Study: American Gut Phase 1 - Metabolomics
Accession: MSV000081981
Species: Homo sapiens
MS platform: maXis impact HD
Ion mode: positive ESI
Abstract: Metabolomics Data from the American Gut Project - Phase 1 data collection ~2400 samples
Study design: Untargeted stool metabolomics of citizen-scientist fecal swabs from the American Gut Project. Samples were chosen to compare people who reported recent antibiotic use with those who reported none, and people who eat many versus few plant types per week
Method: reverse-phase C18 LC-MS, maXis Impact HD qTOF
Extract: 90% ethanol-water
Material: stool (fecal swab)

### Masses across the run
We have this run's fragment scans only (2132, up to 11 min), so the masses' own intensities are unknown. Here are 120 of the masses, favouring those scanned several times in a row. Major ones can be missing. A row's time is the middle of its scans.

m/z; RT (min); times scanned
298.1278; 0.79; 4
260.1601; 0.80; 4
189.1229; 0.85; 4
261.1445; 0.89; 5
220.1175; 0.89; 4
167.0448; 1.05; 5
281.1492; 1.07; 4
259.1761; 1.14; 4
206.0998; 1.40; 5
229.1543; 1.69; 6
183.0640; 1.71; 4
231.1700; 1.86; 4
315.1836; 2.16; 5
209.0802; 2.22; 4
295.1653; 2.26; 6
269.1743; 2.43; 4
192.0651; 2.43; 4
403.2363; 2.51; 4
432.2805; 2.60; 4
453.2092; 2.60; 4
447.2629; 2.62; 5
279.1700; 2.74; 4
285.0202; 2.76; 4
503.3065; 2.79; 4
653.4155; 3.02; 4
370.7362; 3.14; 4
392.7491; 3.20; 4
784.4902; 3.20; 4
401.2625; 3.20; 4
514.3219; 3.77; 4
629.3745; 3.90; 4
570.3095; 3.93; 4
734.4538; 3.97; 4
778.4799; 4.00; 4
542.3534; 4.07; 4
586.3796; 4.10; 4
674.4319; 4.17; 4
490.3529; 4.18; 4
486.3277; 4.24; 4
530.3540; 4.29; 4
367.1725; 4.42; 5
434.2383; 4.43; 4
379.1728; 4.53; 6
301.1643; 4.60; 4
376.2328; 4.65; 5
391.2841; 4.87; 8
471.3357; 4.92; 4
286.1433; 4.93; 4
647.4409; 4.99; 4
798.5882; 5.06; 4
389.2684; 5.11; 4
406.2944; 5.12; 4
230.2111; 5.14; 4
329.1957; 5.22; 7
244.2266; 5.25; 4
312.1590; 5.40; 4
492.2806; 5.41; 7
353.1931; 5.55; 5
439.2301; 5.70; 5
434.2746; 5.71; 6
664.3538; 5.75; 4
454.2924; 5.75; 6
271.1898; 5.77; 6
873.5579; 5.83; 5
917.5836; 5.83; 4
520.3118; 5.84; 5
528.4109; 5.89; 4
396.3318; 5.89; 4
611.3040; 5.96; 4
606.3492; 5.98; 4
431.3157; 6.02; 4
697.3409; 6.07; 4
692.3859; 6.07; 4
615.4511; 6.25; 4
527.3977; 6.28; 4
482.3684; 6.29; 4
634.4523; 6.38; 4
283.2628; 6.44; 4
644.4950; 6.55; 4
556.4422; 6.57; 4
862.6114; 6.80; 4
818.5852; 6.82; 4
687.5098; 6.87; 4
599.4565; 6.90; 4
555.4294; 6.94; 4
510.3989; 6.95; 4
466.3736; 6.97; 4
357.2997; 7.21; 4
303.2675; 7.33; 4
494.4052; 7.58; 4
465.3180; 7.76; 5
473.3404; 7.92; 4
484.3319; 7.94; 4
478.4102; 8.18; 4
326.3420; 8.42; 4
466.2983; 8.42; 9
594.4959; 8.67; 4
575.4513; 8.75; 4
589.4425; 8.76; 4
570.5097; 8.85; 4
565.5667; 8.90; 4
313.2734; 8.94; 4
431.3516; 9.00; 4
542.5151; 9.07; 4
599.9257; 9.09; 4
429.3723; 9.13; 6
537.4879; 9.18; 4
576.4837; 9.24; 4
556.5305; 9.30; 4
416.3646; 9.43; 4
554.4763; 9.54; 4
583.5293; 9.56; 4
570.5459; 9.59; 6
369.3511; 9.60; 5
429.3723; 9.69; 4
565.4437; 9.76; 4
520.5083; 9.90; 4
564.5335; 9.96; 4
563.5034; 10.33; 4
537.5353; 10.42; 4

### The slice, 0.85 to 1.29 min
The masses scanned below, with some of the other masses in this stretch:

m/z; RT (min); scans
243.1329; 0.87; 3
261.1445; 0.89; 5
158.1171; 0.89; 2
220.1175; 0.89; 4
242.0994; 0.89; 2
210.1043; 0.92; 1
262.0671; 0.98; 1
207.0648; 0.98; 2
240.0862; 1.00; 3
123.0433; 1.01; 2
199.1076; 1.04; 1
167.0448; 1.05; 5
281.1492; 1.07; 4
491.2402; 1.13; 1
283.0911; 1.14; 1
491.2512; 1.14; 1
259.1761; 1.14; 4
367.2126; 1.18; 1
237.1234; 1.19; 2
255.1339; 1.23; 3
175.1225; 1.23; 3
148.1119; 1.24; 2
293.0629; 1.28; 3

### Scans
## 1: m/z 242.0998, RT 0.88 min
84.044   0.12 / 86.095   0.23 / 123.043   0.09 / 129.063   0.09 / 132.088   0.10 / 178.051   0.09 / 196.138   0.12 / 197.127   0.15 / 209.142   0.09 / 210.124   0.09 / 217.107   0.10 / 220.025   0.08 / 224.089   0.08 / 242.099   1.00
Ion formula C9H17NNaO5+; adduct and structure open. Another ion of the same compound would help confirm this.

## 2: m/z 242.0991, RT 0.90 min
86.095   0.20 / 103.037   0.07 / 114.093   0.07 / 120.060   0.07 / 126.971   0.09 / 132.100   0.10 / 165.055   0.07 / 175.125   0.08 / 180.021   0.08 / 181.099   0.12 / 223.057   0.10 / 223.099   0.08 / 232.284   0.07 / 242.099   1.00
Ion formula C9H17NNaO5+; adduct and structure open. Another ion of the same compound would help confirm this.

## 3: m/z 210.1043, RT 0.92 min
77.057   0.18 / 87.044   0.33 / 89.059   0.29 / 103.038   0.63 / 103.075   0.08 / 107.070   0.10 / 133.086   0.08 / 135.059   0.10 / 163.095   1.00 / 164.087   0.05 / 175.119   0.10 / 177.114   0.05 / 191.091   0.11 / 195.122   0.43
Small ions: 133.086 C6H13O3+.

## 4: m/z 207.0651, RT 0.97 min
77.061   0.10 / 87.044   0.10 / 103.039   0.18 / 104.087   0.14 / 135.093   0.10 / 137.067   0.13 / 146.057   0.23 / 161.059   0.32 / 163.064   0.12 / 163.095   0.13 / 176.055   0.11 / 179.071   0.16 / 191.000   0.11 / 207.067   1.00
Mass differences fit CH2O2 to 161.059. Small ions: 87.044 C4H7O2+.

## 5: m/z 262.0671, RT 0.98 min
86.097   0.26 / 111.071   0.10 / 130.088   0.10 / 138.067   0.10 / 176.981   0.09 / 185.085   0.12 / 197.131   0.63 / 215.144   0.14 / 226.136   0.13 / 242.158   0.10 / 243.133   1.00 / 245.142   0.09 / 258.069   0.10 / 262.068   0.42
Ion formula C11H13NNaO5+; adduct and structure open. Another ion of the same compound would help confirm this. Some main peaks are unassigned, so the spectrum may be mixed.

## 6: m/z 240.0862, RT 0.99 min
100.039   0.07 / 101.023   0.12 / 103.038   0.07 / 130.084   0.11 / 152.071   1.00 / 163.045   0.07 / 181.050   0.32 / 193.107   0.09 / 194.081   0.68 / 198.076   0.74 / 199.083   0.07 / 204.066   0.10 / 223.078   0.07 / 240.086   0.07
C11H14NO5+; most likely C11H13NO5 as [M+H]+. No structure assigned. Class: Carboxylic acids and derivatives.
Possible structures for C11H13NO5 [M+H]+ (probability): CC(=O)NC(Cc1ccc(O)c(O)c1)C(=O)O, p=0.11; something else, p=0.89
Assigned peaks: 240.086 = precursor; 198.076 = C9H12NO4+; 194.081 = C10H12NO3+; 152.071 = C8H10NO2+; 103.038 = C4H7O3+; 101.023 = C4H5O3+; 100.039 = C4H6NO2+

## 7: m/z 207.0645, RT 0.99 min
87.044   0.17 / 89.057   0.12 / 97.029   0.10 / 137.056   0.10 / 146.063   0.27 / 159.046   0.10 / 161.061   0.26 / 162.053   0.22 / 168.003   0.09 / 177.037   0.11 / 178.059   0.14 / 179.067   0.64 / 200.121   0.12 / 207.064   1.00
Ion formula C11H11O4+; adduct and structure open. This scan alone may not settle the call.

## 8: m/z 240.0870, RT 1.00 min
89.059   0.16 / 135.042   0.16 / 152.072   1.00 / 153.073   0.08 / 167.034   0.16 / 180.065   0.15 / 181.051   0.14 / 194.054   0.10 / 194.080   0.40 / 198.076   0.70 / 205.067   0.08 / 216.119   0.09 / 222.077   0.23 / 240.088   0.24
Ion formula C11H14NO5+; adduct and structure open. This scan alone may not settle the call.

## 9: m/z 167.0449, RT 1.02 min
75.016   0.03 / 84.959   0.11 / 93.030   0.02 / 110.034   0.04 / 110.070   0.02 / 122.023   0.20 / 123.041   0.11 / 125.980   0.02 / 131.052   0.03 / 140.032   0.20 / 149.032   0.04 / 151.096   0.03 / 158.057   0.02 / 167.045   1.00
Ion formula C7H7N2O3+; adduct and structure open. This scan alone may not settle the call.

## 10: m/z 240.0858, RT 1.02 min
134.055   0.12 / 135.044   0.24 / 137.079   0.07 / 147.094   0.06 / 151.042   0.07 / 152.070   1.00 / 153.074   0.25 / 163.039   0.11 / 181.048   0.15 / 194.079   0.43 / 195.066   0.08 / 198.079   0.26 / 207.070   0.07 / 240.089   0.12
[M+H]+ of C11H13NO5; probably CC(=O)NC(Cc1ccc(O)c(O)c1)C(=O)O or a near isomer. Class: Carboxylic acids and derivatives.
Possible structures for C11H13NO5 [M+H]+ (probability): CC(=O)NC(Cc1ccc(O)c(O)c1)C(=O)O, p=0.43; something else, p=0.57
Assigned peaks: 181.048 = C9H9O4+; 163.039 = C9H7O3+; 152.070 = C8H10NO2+; 135.044 = C8H7O2+

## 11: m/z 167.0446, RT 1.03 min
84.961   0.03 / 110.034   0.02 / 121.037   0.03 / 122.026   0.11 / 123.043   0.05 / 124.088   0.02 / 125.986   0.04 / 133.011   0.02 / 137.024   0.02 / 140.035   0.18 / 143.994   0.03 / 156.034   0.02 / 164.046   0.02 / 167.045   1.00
Ion formula C7H7N2O3+; adduct and structure open. This scan alone may not settle the call.

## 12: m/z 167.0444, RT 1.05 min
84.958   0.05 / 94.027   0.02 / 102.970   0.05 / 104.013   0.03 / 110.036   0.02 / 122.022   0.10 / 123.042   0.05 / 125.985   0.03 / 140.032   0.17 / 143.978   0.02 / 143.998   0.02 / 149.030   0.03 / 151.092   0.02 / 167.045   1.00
Ion formula probably C7H7N2O3+.

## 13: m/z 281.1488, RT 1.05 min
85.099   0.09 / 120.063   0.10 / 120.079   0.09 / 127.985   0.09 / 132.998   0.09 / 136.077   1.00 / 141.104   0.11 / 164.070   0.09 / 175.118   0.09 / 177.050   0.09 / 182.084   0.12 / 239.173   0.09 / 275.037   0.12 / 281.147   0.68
Ion formula C14H21N2O4+; adduct and structure open. This scan alone may not settle the call.

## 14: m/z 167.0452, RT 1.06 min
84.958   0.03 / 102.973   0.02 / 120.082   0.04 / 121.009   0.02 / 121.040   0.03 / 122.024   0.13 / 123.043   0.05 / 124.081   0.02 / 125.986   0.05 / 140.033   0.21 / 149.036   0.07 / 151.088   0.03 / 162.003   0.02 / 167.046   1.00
C7H7N2O3+; most likely C7H6N2O3 as [M+H]+. No structure assigned. This scan alone may not settle the call.
Assigned peaks: 167.046 = precursor; 140.033 = C6H6NO3+; 122.024 = C6H4NO2+

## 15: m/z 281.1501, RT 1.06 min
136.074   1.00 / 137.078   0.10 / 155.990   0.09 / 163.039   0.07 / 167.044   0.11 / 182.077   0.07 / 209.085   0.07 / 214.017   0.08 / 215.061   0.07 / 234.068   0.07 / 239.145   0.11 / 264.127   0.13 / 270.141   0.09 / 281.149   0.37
Ion formula C14H21N2O4+; adduct and structure open. This scan alone may not settle the call.

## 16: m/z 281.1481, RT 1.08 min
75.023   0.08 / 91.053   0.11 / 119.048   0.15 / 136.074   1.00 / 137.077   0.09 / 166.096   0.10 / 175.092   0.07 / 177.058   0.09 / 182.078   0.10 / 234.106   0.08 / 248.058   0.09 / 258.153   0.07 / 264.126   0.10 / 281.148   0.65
Ion formula probably C14H21N2O4+.
Assigned peaks: 281.148 = precursor; 136.074 = C8H10NO+; 119.048 = C8H7O+; 91.053 = C7H7+

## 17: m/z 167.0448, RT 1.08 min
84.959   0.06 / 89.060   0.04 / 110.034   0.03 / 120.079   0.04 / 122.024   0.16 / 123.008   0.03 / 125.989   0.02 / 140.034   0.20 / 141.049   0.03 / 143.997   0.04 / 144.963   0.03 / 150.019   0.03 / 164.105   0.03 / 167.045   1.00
C7H7N2O3+; most likely C7H6N2O3 as [M+H]+. No structure assigned.

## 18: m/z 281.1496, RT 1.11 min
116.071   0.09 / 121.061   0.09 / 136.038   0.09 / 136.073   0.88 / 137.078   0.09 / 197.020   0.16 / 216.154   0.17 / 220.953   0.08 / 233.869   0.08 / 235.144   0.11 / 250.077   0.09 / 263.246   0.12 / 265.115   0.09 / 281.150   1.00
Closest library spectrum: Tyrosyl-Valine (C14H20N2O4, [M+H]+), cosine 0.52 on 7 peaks; too weak to name it. Tentative formulas, best first: C14H21N2O4+, score 0.43. Mass differences fit CH2O2 to 235.144. Small ions: 116.071 C5H10NO2+.

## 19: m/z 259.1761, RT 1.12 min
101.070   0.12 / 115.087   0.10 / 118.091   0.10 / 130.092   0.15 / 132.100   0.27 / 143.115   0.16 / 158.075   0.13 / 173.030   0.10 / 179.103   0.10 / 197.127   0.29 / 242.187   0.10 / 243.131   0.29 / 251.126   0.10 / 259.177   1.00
Possibly a dimer of the ion at 130.092. Small ions: 101.070 C4H9N2O+.

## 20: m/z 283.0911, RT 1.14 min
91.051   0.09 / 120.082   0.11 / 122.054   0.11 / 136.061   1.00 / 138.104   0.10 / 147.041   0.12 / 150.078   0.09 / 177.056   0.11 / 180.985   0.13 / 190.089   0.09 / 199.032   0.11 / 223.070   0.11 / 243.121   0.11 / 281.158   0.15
Mass differences fit C2H4O2 to 223.070. Small ions: 136.061 C5H6N5+.

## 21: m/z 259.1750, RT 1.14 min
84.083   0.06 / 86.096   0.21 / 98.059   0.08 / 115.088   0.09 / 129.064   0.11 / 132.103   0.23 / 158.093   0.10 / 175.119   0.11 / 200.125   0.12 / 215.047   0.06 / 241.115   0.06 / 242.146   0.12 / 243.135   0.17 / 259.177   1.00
Small ions: 86.096 C5H12N+.

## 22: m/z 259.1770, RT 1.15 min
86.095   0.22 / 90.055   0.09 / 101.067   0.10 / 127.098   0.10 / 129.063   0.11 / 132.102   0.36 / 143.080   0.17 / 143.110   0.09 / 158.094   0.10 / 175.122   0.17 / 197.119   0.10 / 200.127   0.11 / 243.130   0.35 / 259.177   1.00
Small ions: 143.080 C6H11N2O2+, 90.055 C3H8NO2+.

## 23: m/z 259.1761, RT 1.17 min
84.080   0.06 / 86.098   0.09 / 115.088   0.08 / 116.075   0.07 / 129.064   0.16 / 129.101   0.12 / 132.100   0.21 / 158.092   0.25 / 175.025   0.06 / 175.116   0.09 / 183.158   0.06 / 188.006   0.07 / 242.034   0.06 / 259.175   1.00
Ion formula probably C11H23N4O3+.

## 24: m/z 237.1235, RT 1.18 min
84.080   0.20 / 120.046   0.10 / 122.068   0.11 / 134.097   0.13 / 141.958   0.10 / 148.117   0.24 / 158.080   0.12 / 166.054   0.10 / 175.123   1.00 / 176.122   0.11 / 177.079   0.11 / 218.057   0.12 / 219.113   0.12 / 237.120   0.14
Ion formula probably C12H17N2O3+.
Assigned peaks: 237.120 = precursor; 219.113 = C12H15N2O2+; 175.123 = C11H15N2+; 158.080 = C7H12NO3+; 84.080 = C5H10N+

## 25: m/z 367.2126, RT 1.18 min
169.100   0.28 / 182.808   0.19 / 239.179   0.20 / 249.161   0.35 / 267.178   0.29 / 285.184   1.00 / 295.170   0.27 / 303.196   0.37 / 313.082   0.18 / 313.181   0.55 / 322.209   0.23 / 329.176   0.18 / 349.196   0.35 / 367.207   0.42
Mass differences fit 3 H2O to 313.181, CH2O2 + H2O to 303.196. Small ions: 169.100 C13H13+.

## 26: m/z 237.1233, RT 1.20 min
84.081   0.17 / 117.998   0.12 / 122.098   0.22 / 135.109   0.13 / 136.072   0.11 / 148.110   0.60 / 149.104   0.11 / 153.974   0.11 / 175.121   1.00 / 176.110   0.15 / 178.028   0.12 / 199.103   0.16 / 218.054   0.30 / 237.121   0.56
Ion formula probably C12H17N2O3+.

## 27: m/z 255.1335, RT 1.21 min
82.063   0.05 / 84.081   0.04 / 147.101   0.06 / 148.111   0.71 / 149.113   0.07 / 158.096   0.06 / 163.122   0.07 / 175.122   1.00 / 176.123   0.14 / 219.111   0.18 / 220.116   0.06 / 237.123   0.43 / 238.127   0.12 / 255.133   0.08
[M+H]+ of C12H18N2O4; best candidate, uncertain: pyrraline, NC(CCCCn1c(C=O)ccc1CO)C(=O)O. Class: Carboxylic acids and derivatives.
Possible structures for C12H18N2O4 [M+H]+ (probability): pyrraline, NC(CCCCn1c(C=O)ccc1CO)C(=O)O, p=0.65; NCCCCC(C(=O)O)n1c(C=O)ccc1CO (in silico), p=0.03; something else, p=0.32
Assigned peaks: 255.133 = precursor; 237.123 = C12H17N2O3+; 219.111 = C12H15N2O2+; 175.122 = C11H15N2+; 163.122 = C10H15N2+; 158.096 = C11H12N+; 148.111 = C10H14N+; 147.101 = C7H15O3+

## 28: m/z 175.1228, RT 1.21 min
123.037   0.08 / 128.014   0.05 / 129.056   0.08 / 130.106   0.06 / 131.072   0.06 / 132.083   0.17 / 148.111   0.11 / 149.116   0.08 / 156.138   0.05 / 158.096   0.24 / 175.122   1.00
Ion formula C11H15N2+; adduct and structure open. Possibly formed in the source.

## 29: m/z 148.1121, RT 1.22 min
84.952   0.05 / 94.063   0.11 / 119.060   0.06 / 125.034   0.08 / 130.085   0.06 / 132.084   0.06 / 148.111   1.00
Ion formula probably C10H14N+. This scan alone may not settle the call.

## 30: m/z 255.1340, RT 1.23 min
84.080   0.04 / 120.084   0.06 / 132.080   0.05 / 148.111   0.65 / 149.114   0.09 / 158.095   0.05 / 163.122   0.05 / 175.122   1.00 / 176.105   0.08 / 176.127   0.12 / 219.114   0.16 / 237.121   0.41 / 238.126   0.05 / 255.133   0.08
[M+H]+ of C12H18N2O4; best candidate, uncertain: pyrraline, NC(CCCCn1c(C=O)ccc1CO)C(=O)O. Class: Carboxylic acids and derivatives.
Possible structures for C12H18N2O4 [M+H]+ (probability): pyrraline, NC(CCCCn1c(C=O)ccc1CO)C(=O)O, p=0.65; NCCCCC(C(=O)O)n1c(C=O)ccc1CO (in silico), p=0.03; something else, p=0.32
Assigned peaks: 255.133 = precursor; 237.121 = C12H17N2O3+; 176.105 = C11H14NO+; 175.122 = C11H15N2+; 163.122 = C10H15N2+; 148.111 = C10H14N+; 132.080 = C9H10N+

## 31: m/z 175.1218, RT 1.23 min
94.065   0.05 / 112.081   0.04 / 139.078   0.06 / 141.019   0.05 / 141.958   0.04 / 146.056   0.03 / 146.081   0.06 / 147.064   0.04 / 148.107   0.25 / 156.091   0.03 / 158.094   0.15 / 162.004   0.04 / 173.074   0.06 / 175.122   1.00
Ion formula C11H15N2+; adduct and structure open. This scan alone may not settle the call.

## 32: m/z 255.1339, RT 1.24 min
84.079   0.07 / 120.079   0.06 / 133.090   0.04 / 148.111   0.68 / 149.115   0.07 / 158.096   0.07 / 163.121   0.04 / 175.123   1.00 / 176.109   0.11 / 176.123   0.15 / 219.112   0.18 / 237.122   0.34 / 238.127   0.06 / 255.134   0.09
[M+H]+ of C12H18N2O4; best candidate, uncertain: pyrraline, NC(CCCCn1c(C=O)ccc1CO)C(=O)O. Class: Carboxylic acids and derivatives.
Possible structures for C12H18N2O4 [M+H]+ (probability): pyrraline, NC(CCCCn1c(C=O)ccc1CO)C(=O)O, p=0.68; NC(CCCCc1cc(CO)[nH]c1C=O)C(=O)O, p=0.04; something else, p=0.28
Assigned peaks: 255.134 = precursor; 237.122 = C12H17N2O3+; 219.112 = C12H15N2O2+; 175.123 = C11H15N2+; 158.096 = C11H12N+; 148.111 = C10H14N+

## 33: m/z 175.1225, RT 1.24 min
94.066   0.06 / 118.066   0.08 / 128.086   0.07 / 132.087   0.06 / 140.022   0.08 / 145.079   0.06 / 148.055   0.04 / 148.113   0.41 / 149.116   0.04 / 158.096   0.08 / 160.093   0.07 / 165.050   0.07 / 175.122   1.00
Ion formula C11H15N2+; adduct and structure open. This scan alone may not settle the call.

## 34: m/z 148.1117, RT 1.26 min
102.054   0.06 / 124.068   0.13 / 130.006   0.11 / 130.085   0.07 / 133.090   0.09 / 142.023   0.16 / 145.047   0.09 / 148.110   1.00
Ion formula probably C10H14N+.

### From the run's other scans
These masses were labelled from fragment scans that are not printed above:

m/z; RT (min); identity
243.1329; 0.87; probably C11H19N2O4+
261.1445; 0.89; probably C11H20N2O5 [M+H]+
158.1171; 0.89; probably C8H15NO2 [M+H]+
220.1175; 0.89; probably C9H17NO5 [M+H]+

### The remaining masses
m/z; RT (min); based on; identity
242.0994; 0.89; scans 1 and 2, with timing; probably [M+Na]+ of the molecule that gives 220.1175 (C9H17NO5)
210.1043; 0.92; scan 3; unlabelled
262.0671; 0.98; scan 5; probably C11H13NNaO5+ (the spectrum may be mixed)
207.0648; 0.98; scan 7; probably C11H11O4+
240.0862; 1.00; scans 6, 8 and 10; likely CC(=O)NC(Cc1ccc(O)c(O)c1)C(=O)O or an isomer, C11H13NO5 [M+H]+
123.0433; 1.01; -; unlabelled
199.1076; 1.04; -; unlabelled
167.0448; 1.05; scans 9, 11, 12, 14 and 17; probably C7H6N2O3 [M+H]+
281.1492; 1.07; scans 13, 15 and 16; probably C14H21N2O4+
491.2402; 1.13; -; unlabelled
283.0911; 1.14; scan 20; unlabelled
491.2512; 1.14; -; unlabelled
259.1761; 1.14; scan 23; tentatively C11H23N4O3+
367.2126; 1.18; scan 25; unlabelled
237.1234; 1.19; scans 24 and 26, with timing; probably [M+H-H2O]+ of the molecule that gives 255.1339 (tentatively pyrraline)
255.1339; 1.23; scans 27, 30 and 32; tentatively pyrraline, C12H18N2O4 [M+H]+
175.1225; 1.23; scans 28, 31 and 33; probably C11H15N2+
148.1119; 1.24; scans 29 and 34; tentatively C10H14N+
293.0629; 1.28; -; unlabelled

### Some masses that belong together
- At 0.89 min, 2 masses probably come from one molecule, C9H17NO5: 220.1175 [M+H]+ and 242.0994 [M+Na]+.
- At 1.23 min, 2 masses probably come from one molecule, tentatively pyrraline (C12H18N2O4): 255.1339 [M+H]+ and 237.1234 [M+H-H2O]+.